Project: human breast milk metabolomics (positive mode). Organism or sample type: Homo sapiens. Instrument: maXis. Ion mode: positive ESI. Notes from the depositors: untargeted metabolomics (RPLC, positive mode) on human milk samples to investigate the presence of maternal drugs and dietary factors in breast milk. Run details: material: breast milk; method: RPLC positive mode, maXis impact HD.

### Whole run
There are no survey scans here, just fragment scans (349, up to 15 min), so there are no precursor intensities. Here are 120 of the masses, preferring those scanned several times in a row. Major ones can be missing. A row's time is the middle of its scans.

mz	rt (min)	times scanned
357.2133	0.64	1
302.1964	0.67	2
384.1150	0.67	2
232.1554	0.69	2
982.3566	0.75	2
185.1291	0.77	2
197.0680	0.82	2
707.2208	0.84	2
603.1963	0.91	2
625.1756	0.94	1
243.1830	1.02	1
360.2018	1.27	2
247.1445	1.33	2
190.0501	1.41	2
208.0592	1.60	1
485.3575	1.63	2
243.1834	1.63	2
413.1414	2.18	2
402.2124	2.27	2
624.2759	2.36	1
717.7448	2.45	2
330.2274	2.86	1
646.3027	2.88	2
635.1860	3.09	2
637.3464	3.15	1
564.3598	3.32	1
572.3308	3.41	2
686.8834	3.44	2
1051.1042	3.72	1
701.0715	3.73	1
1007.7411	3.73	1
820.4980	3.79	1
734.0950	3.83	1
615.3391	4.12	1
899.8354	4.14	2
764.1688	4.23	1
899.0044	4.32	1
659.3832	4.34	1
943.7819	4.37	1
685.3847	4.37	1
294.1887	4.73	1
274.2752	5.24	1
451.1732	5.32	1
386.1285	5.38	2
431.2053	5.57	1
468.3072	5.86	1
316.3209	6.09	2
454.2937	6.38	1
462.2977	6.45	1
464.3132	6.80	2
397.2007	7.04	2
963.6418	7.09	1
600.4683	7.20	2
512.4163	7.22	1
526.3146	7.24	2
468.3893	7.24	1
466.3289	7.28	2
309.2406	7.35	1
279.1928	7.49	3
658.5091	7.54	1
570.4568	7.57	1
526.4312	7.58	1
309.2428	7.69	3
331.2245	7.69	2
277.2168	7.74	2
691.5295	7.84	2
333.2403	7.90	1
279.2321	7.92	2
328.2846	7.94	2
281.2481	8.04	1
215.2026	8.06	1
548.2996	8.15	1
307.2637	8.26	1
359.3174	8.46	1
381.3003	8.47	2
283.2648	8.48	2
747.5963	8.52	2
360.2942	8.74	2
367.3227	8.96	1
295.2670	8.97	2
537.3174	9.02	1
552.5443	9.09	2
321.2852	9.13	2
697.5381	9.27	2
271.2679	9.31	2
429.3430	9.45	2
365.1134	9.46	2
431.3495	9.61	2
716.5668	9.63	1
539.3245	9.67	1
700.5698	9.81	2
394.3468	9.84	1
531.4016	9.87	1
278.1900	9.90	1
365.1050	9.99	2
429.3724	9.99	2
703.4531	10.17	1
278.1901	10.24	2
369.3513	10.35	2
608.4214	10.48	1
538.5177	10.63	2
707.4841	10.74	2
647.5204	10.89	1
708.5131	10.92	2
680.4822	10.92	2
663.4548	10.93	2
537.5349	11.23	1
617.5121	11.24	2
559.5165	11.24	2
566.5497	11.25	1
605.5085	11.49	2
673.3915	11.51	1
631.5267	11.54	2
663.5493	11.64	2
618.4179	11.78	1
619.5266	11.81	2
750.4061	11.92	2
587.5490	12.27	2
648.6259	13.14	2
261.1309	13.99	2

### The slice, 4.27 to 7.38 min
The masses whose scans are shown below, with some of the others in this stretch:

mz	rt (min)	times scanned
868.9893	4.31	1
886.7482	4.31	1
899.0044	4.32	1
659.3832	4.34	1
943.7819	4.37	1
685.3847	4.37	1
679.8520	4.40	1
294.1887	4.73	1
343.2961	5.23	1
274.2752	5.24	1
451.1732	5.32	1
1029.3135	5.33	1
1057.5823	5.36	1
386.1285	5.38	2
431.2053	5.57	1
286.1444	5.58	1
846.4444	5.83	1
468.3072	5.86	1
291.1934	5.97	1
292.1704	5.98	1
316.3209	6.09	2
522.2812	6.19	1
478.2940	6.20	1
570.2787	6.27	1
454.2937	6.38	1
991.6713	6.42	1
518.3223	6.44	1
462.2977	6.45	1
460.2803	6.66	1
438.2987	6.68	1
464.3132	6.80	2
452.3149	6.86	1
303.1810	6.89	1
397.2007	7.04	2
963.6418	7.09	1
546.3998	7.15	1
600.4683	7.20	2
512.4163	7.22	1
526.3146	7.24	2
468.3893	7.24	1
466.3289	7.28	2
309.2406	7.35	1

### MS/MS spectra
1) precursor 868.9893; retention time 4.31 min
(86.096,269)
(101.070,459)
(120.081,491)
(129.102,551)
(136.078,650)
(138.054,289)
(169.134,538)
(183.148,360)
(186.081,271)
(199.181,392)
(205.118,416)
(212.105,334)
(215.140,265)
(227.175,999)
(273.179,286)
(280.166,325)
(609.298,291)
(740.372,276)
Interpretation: Fragments with one fitting formula: 101.070 C4H9N2O+, 86.096 C5H12N+. Formula: undetermined. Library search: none.

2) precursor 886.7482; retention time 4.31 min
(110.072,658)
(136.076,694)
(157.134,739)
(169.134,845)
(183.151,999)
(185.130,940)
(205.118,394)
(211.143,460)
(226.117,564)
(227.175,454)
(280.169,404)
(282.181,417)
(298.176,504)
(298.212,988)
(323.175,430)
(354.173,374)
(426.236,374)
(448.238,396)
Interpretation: Formula: undetermined. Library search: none.

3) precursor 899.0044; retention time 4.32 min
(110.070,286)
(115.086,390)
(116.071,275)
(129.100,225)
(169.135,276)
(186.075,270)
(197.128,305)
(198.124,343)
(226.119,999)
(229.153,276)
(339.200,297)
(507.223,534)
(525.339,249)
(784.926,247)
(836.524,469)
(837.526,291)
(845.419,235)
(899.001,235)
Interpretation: Fragments with one fitting formula: 116.071 C5H10NO2+, 115.086 C5H11N2O+. Formula: undetermined. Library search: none.

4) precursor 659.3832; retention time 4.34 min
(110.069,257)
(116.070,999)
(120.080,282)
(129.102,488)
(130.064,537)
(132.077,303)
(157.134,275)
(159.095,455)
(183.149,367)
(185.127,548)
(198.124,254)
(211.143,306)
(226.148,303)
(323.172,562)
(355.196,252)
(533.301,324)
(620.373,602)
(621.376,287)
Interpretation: Fragments with one fitting formula: 116.070 C5H10NO2+. Formula: undetermined. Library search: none.

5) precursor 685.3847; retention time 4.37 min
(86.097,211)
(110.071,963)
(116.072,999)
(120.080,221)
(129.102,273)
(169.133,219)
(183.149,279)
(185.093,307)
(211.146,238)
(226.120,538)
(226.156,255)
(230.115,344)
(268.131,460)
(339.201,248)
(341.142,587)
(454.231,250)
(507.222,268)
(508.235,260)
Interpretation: Fragments with one fitting formula: 116.072 C5H10NO2+, 86.097 C5H12N+. Formula: undetermined. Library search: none.

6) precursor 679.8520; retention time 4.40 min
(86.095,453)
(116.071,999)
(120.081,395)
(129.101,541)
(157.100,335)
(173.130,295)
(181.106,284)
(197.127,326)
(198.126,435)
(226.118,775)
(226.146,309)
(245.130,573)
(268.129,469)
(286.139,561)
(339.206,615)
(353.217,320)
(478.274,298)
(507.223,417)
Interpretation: Fragments with one fitting formula: 116.071 C5H10NO2+. Formula: undetermined. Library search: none.

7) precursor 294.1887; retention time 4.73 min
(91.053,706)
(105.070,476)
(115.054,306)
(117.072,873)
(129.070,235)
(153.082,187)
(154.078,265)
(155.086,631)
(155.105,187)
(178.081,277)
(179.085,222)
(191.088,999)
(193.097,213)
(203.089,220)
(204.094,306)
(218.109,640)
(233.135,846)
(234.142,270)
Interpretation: Tentatively Amitriptylinoxide, C[N+](C)([O-])CCC=C1c2ccccc2CCc2ccccc21 (C20H23NO, [M+H]+). Confidence 0.58.
Chance of each structure for C20H23NO [M+H]+: Amitriptylinoxide, C[N+](C)([O-])CCC=C1c2ccccc2CCc2ccccc21: 0.58 | other: 0.42
Peaks: m/z 233.135 C18H17+ | m/z 191.088 C15H11+ | m/z 179.085 C14H11+ | m/z 155.086 C12H11+ | m/z 129.070 C10H9+ | m/z 115.054 C9H7+ | m/z 105.070 C8H9+ | m/z 91.053 C7H7+

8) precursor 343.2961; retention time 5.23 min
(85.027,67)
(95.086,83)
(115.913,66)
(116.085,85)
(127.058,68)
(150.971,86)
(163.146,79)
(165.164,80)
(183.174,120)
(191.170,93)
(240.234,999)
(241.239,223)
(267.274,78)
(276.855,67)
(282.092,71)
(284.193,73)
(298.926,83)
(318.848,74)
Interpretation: Best ion formula, uncertain: C19H39N2O3+. Confidence 0.89.
Peaks: m/z 240.234 C15H30NO+ | m/z 183.174 C12H23O+ | m/z 165.164 C12H21+ | m/z 163.146 C7H19N2O2+ | m/z 95.086 C7H11+ | m/z 85.027 C4H5O2+

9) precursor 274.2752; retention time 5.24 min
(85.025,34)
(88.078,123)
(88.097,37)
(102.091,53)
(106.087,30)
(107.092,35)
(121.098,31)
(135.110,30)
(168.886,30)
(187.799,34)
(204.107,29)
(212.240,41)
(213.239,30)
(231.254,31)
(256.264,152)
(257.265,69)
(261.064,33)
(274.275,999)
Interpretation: Best ion formula, uncertain: C16H36NO2+.

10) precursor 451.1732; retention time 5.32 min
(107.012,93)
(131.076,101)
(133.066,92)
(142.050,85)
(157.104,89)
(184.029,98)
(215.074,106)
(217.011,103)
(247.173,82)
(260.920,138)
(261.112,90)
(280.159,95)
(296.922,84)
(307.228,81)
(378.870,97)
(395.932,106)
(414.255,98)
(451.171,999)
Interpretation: Best ion formula, uncertain: C24H28NaO7+. This ion alone may not settle the call.

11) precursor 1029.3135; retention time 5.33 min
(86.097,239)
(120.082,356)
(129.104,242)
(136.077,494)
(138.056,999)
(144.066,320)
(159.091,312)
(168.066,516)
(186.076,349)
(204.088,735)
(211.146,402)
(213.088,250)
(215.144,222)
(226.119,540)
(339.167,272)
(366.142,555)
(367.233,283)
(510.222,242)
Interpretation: Fragments with one fitting formula: 86.097 C5H12N+. Formula: undetermined. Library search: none.

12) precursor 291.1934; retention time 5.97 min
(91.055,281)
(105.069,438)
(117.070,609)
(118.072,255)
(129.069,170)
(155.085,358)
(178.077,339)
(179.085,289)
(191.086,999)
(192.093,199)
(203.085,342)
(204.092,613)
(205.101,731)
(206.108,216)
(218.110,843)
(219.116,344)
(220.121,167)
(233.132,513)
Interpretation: Fragments with one fitting formula: 91.055 C7H7+. Formula: undetermined. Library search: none.

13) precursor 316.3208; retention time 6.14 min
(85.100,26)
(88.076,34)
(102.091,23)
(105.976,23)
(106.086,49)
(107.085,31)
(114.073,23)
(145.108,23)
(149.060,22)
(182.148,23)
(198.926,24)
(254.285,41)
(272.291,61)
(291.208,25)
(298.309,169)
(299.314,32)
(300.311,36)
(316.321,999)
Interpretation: Best ion formula, uncertain: C19H42NO2+.

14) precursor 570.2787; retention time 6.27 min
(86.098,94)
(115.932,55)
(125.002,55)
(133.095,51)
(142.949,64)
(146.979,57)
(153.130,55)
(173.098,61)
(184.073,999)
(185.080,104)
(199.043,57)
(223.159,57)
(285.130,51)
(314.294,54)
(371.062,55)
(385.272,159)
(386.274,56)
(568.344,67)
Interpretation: Fragments with one fitting formula: 86.098 C5H12N+. Formula: undetermined. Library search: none.

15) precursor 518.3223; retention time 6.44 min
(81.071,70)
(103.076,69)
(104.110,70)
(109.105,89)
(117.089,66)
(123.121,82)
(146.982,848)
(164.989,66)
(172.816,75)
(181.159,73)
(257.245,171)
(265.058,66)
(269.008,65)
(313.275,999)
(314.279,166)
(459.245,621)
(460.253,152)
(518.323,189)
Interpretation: A weak lead: LPC 16:0, C24H50NO7P, [M+Na]+. Confidence 0.60.
Peaks: m/z 518.323 C24H50NNaO7P+ (precursor) | m/z 459.245 C21H41NaO7P+ | m/z 313.275 C19H37O3+ | m/z 181.159 C12H21O+ | m/z 146.982 C2H5NaO4P+ | m/z 103.076 C5H11O2+ | m/z 81.071 C6H9+

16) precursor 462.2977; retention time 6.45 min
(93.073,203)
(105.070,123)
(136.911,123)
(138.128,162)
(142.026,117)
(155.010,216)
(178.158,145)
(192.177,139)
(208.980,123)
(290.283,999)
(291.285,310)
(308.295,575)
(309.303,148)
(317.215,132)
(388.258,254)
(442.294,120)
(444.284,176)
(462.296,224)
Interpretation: Best ion formula, uncertain: C23H45NO6P+. Confidence 0.79.
Peaks: m/z 462.296 C23H45NO6P+ (precursor) | m/z 444.284 C23H43NO5P+ | m/z 317.215 C20H29O3+ | m/z 308.295 C20H38NO+ | m/z 290.283 C20H36N+ | m/z 192.177 C13H22N+ | m/z 178.158 C12H20N+ | m/z 155.010 C3H8O5P+ | m/z 142.026 C2H9NO4P+ | m/z 138.128 C9H16N+ | m/z 105.070 C8H9+

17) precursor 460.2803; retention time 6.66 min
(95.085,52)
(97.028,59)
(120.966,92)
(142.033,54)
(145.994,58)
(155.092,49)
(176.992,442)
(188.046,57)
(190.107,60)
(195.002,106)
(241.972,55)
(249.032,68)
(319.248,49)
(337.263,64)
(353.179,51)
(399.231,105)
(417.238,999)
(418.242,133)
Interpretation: Likely the lipid LPE O-16:1 (C21H44NO6P, [M+Na]+). Confidence 0.76.
Peaks: m/z 417.238 C19H39NaO6P+ | m/z 399.231 C19H37NaO5P+ | m/z 195.002 C3H9NaO6P+ | m/z 176.992 C3H7NaO5P+ | m/z 97.028 C5H5O2+ | m/z 95.085 C7H11+

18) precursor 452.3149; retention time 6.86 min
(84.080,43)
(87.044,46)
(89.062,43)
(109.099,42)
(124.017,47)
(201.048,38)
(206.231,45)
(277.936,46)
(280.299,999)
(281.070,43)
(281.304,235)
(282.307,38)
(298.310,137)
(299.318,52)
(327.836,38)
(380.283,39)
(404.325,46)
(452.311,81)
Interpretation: Ranked ion formulas (unconfirmed): C22H47NO6P+, score 0.19. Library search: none.

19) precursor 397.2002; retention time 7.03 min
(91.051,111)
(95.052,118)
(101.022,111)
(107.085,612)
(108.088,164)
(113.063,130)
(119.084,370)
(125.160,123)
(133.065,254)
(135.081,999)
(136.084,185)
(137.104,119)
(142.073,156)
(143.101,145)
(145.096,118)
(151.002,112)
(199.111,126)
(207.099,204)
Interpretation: Best ion formula, uncertain: C24H29O5+. A better scan would help confirm this.

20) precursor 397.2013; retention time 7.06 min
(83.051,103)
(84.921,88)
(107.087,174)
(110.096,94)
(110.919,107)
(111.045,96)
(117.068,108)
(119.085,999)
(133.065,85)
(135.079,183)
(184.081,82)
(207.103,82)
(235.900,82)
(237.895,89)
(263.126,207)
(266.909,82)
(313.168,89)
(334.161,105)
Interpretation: Best ion formula, uncertain: C24H29O5+. Confidence 0.80.
Peaks: m/z 263.126 C15H19O4+ | m/z 207.103 C12H15O3+ | m/z 133.065 C9H9O+ | m/z 119.085 C9H11+ | m/z 111.045 C6H7O2+ | m/z 107.087 C8H11+ | m/z 83.051 C5H7O+

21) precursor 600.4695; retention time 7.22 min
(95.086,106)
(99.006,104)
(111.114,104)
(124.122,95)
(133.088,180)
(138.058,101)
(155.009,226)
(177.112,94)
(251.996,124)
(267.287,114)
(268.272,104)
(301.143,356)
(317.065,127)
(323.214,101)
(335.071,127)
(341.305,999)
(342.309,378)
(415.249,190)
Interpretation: Ion formula C30H66NO10+; adduct and structure open. A better scan would help confirm this. Some main peaks are unassigned, so the spectrum may be mixed.

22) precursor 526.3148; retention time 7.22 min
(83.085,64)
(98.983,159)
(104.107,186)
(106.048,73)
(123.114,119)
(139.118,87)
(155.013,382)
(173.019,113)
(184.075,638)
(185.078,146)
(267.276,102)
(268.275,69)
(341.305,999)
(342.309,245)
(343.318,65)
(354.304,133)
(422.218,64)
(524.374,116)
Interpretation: A weak lead: LPS 18:0, C24H48NO9P, [M+H]+. Confidence 0.55.
Peaks: m/z 354.304 C21H40NO3+ | m/z 343.318 C21H43O3+ | m/z 341.305 C21H41O3+ | m/z 104.107 C5H14NO+ | m/z 98.983 H4O4P+ | m/z 83.085 C6H11+

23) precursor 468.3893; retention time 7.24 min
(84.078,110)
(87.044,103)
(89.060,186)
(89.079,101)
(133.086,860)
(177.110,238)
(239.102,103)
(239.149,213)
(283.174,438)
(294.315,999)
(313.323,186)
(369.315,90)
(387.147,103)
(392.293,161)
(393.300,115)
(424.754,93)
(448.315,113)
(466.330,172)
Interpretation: Best ion formula, uncertain: C24H54NO7+.

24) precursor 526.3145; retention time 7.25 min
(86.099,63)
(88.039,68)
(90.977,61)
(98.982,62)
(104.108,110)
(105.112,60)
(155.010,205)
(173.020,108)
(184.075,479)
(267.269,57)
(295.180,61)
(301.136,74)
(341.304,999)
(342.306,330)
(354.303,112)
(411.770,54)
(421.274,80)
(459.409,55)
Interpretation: A weak lead: LPS 18:0, C24H48NO9P, [M+H]+. Confidence 0.54.
Peaks: m/z 421.274 C21H42O6P+ | m/z 354.303 C21H40NO3+ | m/z 341.304 C21H41O3+ | m/z 267.269 C18H35O+ | m/z 173.020 C3H10O6P+ | m/z 155.010 C3H8O5P+ | m/z 104.108 C5H14NO+ | m/z 88.039 C3H6NO2+

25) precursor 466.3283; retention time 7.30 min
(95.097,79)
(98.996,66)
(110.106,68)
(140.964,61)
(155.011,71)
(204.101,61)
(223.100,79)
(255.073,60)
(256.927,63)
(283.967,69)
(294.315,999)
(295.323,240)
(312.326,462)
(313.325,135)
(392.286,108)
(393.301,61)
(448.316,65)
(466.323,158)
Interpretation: A weak lead: LPE O-18:1, C23H48NO6P, [M+H]+. Confidence 0.61.
Peaks: m/z 448.316 C23H47NO5P+ | m/z 312.326 C20H42NO+ | m/z 294.315 C20H40N+ | m/z 204.101 C12H14NO2+ | m/z 155.011 C3H8O5P+

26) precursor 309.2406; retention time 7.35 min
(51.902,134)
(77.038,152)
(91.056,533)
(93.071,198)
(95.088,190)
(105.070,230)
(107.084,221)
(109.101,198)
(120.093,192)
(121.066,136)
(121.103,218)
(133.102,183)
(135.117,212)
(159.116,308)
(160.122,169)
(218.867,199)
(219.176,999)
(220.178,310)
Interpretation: Fragments with one fitting formula: 135.117 C10H15+, 133.102 C10H13+, 121.103 C9H13+, 93.071 C7H9+. Formula: undetermined. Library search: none.

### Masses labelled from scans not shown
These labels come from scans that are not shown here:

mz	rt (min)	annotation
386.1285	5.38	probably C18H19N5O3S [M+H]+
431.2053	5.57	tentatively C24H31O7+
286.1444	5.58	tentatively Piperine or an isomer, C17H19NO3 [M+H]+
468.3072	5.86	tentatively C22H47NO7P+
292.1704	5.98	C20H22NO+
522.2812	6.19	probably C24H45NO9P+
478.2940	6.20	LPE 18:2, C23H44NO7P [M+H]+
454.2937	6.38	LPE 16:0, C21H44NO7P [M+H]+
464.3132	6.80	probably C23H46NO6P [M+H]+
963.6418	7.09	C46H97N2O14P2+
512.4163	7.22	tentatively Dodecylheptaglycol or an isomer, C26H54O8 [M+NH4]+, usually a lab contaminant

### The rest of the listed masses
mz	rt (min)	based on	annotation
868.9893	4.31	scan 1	not assigned
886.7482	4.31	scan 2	not assigned
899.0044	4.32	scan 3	not assigned
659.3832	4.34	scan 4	not assigned
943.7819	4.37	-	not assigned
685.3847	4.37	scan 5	not assigned
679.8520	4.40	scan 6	not assigned
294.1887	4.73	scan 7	tentatively Amitriptylinoxide, C20H23NO [M+H]+
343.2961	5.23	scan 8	tentatively C19H39N2O3+
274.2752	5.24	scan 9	tentatively C16H36NO2+
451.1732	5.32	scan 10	tentatively C24H28NaO7+
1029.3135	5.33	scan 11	not assigned
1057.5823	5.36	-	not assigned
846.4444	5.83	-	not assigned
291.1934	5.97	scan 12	not assigned
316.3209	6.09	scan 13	tentatively C19H42NO2+
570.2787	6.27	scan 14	not assigned
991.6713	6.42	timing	probably [2M+H]+ of the molecule that gives 518.3223 (tentatively LPC 16:0)
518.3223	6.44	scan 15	tentatively LPC 16:0, C24H50NO7P [M+Na]+
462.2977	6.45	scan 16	tentatively C23H45NO6P+
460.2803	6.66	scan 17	likely LPE O-16:1, C21H44NO6P [M+Na]+
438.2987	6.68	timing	probably [M+H]+ of the molecule that gives 460.2803 (likely LPE O-16:1)
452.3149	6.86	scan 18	not assigned
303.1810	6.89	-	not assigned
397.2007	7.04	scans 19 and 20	tentatively C24H29O5+
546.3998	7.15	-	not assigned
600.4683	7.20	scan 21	probably C30H66NO10+ (the spectrum may be mixed)
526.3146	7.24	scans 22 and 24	tentatively LPS 18:0, C24H48NO9P [M+H]+
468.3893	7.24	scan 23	tentatively C24H54NO7+
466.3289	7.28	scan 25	tentatively LPE O-18:1, C23H48NO6P [M+H]+
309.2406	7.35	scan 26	not assigned

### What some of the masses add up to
- At 6.44 min, 2 masses probably come from one molecule, tentatively LPC 16:0 (C24H50NO7P): 518.3223 [M+Na]+ and 991.6713 [2M+H]+.
- At 6.66 min, 2 masses probably come from one molecule, likely LPE O-16:1 (C21H44NO6P): 460.2803 [M+Na]+ and 438.2987 [M+H]+.